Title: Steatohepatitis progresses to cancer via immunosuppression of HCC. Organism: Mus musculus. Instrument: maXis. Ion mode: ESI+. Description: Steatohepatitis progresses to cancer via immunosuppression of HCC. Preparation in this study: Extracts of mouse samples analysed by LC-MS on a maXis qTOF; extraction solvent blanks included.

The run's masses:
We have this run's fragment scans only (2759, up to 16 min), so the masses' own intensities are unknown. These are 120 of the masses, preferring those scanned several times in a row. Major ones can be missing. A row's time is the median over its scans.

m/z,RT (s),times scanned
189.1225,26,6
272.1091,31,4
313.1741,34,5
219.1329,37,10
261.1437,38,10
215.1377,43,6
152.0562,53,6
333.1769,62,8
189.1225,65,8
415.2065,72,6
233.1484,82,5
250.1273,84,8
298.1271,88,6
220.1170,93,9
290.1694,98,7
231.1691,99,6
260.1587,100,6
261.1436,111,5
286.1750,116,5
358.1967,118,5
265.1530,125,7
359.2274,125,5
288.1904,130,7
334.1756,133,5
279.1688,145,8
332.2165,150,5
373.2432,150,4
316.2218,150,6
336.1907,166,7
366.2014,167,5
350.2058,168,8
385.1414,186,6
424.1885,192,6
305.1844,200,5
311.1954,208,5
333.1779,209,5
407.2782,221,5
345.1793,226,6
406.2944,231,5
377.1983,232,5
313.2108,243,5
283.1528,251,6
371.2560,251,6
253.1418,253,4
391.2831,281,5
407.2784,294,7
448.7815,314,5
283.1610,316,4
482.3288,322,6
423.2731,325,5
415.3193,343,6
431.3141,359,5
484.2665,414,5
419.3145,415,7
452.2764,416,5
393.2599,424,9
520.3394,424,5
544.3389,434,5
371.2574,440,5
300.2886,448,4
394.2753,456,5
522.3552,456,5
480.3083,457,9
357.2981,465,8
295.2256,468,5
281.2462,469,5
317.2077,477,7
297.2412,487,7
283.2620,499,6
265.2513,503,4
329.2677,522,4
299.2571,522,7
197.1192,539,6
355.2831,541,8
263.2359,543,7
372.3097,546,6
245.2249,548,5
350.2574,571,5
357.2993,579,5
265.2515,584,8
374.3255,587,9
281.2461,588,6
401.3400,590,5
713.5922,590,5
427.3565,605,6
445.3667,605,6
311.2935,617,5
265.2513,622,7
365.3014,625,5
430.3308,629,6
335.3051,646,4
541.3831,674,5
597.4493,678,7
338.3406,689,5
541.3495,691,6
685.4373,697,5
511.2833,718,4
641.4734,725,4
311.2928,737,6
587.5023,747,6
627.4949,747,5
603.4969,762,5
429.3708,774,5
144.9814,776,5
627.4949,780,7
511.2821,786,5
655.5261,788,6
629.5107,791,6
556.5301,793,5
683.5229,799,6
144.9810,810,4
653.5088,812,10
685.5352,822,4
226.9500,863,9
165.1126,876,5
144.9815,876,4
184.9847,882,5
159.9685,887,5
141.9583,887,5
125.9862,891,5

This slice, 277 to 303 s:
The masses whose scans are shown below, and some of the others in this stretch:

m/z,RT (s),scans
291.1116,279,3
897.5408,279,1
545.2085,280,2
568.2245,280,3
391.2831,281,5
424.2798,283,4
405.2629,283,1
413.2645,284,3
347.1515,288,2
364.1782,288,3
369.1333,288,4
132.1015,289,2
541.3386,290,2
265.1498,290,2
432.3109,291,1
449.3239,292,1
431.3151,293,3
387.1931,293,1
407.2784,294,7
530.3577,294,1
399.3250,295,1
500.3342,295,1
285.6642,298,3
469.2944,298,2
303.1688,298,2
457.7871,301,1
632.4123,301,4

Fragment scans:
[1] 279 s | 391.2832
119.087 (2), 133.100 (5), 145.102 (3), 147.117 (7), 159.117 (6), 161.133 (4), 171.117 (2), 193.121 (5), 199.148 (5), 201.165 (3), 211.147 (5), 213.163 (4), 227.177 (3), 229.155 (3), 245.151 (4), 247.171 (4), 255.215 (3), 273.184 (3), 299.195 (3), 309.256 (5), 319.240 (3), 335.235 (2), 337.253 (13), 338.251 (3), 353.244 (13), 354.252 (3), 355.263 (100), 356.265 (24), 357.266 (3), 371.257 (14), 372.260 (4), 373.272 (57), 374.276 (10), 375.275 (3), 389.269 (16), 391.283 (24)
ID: C24H40O5, [M+H-H2O]+: cholic acid or an isomer (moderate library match). CC(CCC(=O)O)C1CCC2C3C(O)CC4CC(O)CCC4(C)C3CC(O)C12C.
Peaks:
- m/z 133.100 C10H13+
- m/z 145.102 C11H13+
- m/z 147.117 C11H15+
- m/z 159.117 C12H15+
- m/z 161.133 C12H17+
- m/z 171.117 C13H15+
- m/z 193.121 C12H17O2+
- m/z 199.148 C15H19+
- m/z 201.165 C15H21+
- m/z 211.147 C16H19+
- m/z 213.163 C16H21+
- m/z 227.177 C17H23+
- m/z 245.151 C16H21O2+
- m/z 309.256 C23H33+
- m/z 319.240 C24H31+
- m/z 337.253 C24H33O+
- m/z 355.263 C24H35O2+
- m/z 373.272 C24H37O3+
- m/z 391.283 C24H39O4+ precursor

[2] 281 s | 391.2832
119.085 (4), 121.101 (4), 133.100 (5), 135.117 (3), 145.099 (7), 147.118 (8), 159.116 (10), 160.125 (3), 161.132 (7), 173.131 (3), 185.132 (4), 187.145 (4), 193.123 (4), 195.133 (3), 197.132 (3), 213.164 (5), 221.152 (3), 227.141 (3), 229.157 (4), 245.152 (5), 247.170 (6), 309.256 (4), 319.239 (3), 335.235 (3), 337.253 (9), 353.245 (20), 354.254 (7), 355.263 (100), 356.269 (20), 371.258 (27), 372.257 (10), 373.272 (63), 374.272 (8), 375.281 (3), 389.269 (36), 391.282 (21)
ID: Ion formula C24H39O4+; adduct and structure open. Confidence 1.00. Likely class: Steroids and steroid derivatives.
Peaks:
- m/z 133.100 C10H13+
- m/z 145.099 C11H13+
- m/z 159.116 C12H15+
- m/z 161.132 C12H17+
- m/z 185.132 C14H17+
- m/z 213.164 C16H21+
- m/z 229.157 C16H21O+
- m/z 245.152 C16H21O2+
- m/z 247.170 C16H23O2+
- m/z 337.253 C24H33O+
- m/z 355.263 C24H35O2+
- m/z 373.272 C24H37O3+
- m/z 391.282 C24H39O4+ precursor

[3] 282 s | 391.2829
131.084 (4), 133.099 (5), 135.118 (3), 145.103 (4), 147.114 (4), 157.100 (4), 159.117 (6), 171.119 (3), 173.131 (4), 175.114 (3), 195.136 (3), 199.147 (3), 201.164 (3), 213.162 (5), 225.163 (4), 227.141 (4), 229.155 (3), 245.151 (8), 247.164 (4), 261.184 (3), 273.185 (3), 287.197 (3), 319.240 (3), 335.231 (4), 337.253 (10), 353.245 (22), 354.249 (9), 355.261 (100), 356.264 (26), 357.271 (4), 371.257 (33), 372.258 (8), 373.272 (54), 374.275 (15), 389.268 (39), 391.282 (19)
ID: Ion formula C24H39O4+; adduct and structure open. Confidence 1.00. Likely class: Steroids and steroid derivatives.
Peaks:
- m/z 157.100 C12H13+
- m/z 159.117 C12H15+
- m/z 173.131 C13H17+
- m/z 213.162 C16H21+
- m/z 245.151 C16H21O2+
- m/z 337.253 C24H33O+
- m/z 355.261 C24H35O2+
- m/z 373.272 C24H37O3+
- m/z 391.282 C24H39O4+ precursor

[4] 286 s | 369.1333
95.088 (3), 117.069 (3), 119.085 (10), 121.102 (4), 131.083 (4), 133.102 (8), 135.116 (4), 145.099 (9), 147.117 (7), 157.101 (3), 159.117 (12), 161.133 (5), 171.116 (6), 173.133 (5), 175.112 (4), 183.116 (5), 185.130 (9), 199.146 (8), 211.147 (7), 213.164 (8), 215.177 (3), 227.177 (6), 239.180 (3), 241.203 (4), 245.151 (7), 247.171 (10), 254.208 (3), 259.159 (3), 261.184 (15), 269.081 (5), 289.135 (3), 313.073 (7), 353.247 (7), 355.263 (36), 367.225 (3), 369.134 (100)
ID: C16H26NaO6S+; most likely C16H26O6S as [M+Na]+. No structure assigned. Another ion of the same compound would help confirm this. Confidence 0.77.
Peaks:
- m/z 117.069 C9H9+
- m/z 119.085 C9H11+
- m/z 121.102 C9H13+
- m/z 133.102 C10H13+
- m/z 147.117 C11H15+
- m/z 157.101 C12H13+
- m/z 159.117 C12H15+
- m/z 161.133 C12H17+
- m/z 171.116 C13H15+
- m/z 173.133 C13H17+
- m/z 175.112 C12H15O+
- m/z 245.151 C14H22NaO2+
- m/z 313.073 C12H18NaO6S+
- m/z 369.134 C16H26NaO6S+ precursor

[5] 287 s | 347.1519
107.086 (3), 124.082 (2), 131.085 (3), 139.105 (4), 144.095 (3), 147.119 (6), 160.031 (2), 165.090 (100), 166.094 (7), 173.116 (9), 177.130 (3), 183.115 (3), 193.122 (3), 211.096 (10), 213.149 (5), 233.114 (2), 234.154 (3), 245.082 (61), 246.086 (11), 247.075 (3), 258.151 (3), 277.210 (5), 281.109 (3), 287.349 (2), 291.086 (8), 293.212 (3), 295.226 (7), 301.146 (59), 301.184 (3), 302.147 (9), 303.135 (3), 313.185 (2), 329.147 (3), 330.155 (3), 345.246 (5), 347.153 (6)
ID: Appears at about the same time as scan 4, and together they fit one molecule, C16H26O6S, as [M+Na]+ there and [M+H]+ here. That would make the ion C16H27O6S+.
Peaks:
- m/z 147.119 C8H19S+
- m/z 165.090 C10H13O2+
- m/z 173.116 C9H17O3+
- m/z 211.096 C11H15O4+
- m/z 213.149 C12H21O3+
- m/z 245.082 C11H17O4S+
- m/z 291.086 C12H19O6S+
- m/z 301.146 C15H25O4S+
- m/z 347.153 C16H27O6S+ precursor

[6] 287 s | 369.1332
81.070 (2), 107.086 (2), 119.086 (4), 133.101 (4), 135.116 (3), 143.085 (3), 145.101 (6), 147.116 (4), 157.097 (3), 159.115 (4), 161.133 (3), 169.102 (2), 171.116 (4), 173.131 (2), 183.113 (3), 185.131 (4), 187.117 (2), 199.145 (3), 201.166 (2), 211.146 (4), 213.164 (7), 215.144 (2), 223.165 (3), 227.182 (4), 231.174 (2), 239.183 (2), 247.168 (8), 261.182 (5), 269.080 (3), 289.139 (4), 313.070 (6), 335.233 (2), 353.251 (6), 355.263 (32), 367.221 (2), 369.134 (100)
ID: C16H26NaO6S+; most likely C16H26O6S as [M+Na]+. No structure assigned. Another ion of the same compound would help confirm this. Confidence 0.77.
Peaks:
- m/z 81.070 C6H9+
- m/z 107.086 C8H11+
- m/z 119.086 C9H11+
- m/z 133.101 C10H13+
- m/z 135.116 C10H15+
- m/z 143.085 C11H11+
- m/z 145.101 C11H13+
- m/z 147.116 C11H15+
- m/z 161.133 C12H17+
- m/z 171.116 C13H15+
- m/z 173.131 C13H17+
- m/z 201.166 C12H25S+
- m/z 223.165 C12H24NaO2+
- m/z 247.168 C14H24NaO2+
- m/z 261.182 C15H26NaO2+
- m/z 289.139 C15H22NaO4+
- m/z 313.070 C12H18NaO6S+
- m/z 369.134 C16H26NaO6S+ precursor

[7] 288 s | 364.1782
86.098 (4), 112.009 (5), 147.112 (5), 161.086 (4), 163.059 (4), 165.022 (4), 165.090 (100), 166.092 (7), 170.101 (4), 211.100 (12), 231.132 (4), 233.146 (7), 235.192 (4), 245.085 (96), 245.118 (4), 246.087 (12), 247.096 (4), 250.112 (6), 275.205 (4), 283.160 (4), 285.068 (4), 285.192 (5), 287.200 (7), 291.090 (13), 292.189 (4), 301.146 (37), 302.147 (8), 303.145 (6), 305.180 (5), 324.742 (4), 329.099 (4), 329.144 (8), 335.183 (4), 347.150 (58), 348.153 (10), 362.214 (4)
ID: Comes out with scan 4, and the two masses fit one molecule, C16H26O6S, as [M+Na]+ there and [M+NH4]+ here. So this ion is probably C16H30NO6S+.
Peaks:
- m/z 165.022 C5H9O4S+
- m/z 165.090 C10H13O2+
- m/z 211.100 C8H19O4S+
- m/z 245.085 C11H17O4S+
- m/z 250.112 C10H20NO4S+
- m/z 291.090 C12H19O6S+
- m/z 301.146 C15H25O4S+
- m/z 347.150 C16H27O6S+

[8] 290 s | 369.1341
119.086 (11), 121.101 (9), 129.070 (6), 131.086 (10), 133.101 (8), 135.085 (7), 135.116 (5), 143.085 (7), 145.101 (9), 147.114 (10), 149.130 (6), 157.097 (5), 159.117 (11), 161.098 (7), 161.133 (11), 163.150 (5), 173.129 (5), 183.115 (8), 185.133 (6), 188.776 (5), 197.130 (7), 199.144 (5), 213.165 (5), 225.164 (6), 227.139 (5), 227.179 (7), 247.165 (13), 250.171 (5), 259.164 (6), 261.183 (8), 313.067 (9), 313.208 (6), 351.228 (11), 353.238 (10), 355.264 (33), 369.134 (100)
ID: C16H26NaO6S+; most likely C16H26O6S as [M+Na]+. No structure assigned. Another ion of the same compound would help confirm this. Confidence 0.74.
Peaks:
- m/z 119.086 C9H11+
- m/z 121.101 C9H13+
- m/z 129.070 C10H9+
- m/z 131.086 C10H11+
- m/z 133.101 C10H13+
- m/z 135.116 C10H15+
- m/z 143.085 C11H11+
- m/z 145.101 C11H13+
- m/z 159.117 C12H15+
- m/z 161.098 C8H17OS+
- m/z 161.133 C12H17+
- m/z 185.133 C14H17+
- m/z 213.165 C13H25S+
- m/z 227.139 C14H20NaO+
- m/z 247.165 C14H24NaO2+
- m/z 259.164 C15H24NaO2+
- m/z 261.183 C15H26NaO2+
- m/z 369.134 C16H26NaO6S+ precursor

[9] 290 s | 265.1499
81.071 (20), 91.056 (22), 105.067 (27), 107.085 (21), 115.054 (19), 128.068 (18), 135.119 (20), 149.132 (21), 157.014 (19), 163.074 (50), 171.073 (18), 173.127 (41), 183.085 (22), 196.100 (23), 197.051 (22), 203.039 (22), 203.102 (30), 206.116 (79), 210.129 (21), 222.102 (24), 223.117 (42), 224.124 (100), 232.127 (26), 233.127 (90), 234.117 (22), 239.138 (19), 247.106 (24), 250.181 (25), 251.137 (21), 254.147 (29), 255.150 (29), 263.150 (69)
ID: Small ions: 107.085 C8H11+, 81.071 C6H9+.

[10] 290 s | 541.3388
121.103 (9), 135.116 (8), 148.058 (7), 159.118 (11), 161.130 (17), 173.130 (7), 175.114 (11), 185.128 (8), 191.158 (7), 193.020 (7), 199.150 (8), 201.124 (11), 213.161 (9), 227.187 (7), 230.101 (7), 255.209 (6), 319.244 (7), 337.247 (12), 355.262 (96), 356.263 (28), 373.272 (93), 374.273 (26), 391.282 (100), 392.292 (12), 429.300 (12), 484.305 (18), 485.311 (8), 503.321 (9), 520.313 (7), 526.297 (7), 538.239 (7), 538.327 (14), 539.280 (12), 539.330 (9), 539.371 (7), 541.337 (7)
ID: Ion formula C29H49O9+; adduct and structure open. This scan alone may not settle the call.

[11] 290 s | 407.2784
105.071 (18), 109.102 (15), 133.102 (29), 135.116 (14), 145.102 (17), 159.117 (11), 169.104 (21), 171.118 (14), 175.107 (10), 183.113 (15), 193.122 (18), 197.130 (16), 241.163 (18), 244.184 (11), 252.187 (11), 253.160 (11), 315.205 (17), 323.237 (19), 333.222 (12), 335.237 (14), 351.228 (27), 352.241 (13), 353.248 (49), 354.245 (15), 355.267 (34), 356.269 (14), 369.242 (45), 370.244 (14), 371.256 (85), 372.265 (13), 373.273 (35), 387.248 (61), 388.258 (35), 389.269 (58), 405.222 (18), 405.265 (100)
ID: C24H39O5+; most likely C24H38O5 as [M+H]+. No structure assigned.

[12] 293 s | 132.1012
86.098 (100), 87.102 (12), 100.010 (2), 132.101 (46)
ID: Ion formula probably C6H14NO2+. This scan alone may not settle the call.

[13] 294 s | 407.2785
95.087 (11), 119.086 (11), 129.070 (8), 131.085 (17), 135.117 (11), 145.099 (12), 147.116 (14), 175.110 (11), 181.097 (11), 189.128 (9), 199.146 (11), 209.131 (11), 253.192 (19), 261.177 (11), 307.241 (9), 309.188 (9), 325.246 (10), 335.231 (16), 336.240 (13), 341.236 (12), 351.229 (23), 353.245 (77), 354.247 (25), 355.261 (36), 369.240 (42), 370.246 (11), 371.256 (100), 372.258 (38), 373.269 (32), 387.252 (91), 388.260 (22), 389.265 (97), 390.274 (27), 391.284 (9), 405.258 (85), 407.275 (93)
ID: C24H39O5+; most likely C24H38O5 as [M+H]+. No structure assigned.

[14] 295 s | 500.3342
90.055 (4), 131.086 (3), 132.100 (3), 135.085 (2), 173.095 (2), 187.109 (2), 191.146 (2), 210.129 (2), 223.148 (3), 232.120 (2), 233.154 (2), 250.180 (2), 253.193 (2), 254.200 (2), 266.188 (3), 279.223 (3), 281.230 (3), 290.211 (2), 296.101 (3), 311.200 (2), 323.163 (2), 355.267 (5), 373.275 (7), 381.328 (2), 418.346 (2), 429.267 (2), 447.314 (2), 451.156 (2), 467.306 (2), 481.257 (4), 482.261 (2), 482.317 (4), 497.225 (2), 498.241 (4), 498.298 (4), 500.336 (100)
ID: Small ions: 131.086 C10H11+, 90.055 C3H8NO2+.

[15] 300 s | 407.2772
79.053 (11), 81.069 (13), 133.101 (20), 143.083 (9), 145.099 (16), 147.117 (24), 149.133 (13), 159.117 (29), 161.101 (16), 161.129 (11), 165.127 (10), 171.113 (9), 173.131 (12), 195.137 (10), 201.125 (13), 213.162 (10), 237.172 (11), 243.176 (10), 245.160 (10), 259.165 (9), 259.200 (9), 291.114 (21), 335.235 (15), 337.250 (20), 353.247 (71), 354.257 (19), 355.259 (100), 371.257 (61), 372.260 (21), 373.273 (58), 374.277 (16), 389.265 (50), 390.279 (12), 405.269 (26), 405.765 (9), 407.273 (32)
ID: Ion formula C24H39O5+; adduct and structure open. Confidence 0.91.
Peaks:
- m/z 79.053 C6H7+
- m/z 81.069 C6H9+
- m/z 133.101 C10H13+
- m/z 145.099 C11H13+
- m/z 147.117 C11H15+
- m/z 149.133 C11H17+
- m/z 159.117 C12H15+
- m/z 165.127 C11H17O+
- m/z 173.131 C13H17+
- m/z 195.137 C12H19O2+
- m/z 201.125 C14H17O+
- m/z 213.162 C16H21+
- m/z 335.235 C24H31O+
- m/z 353.247 C24H33O2+
- m/z 371.257 C24H35O3+
- m/z 389.265 C24H37O4+

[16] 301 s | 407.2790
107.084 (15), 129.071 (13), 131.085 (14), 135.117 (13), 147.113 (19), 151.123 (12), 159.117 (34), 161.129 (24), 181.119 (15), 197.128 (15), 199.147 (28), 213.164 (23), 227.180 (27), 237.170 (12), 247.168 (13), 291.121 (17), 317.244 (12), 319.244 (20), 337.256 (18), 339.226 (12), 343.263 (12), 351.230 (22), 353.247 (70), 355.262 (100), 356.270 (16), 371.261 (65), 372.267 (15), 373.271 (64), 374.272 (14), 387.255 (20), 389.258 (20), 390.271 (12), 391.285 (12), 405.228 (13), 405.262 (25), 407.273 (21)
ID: Ion formula probably C24H39O5+.

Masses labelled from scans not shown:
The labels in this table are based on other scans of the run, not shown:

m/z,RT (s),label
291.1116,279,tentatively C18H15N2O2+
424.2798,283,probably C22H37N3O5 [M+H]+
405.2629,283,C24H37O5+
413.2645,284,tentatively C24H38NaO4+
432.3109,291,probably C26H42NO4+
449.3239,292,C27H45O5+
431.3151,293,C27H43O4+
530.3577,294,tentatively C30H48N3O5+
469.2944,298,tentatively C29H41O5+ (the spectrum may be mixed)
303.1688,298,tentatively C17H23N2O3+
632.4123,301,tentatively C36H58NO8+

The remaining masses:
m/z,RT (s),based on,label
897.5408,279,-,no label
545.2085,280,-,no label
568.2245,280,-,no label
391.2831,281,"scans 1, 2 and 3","tentatively cholic acid or an isomer, C24H40O5 [M+H-H2O]+"
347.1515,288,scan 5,probably C16H26O6S [M+H]+
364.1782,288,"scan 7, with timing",probably [M+NH4]+ of the molecule that gives 347.1515 (C16H26O6S)
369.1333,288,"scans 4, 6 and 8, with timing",probably [M+Na]+ of the molecule that gives 347.1515 (C16H26O6S)
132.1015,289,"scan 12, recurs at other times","tentatively C6H14NO2+ (perhaps background, or a peak's tail)"
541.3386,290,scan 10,probably C29H49O9+
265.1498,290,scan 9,no label
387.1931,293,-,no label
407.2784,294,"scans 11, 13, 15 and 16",probably C24H38O5 [M+H]+
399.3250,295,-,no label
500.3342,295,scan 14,no label
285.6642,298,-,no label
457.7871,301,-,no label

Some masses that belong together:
- At 288 s, 3 masses probably come from one molecule, C16H26O6S: 347.1515 [M+H]+, 369.1333 [M+Na]+ and 364.1782 [M+NH4]+.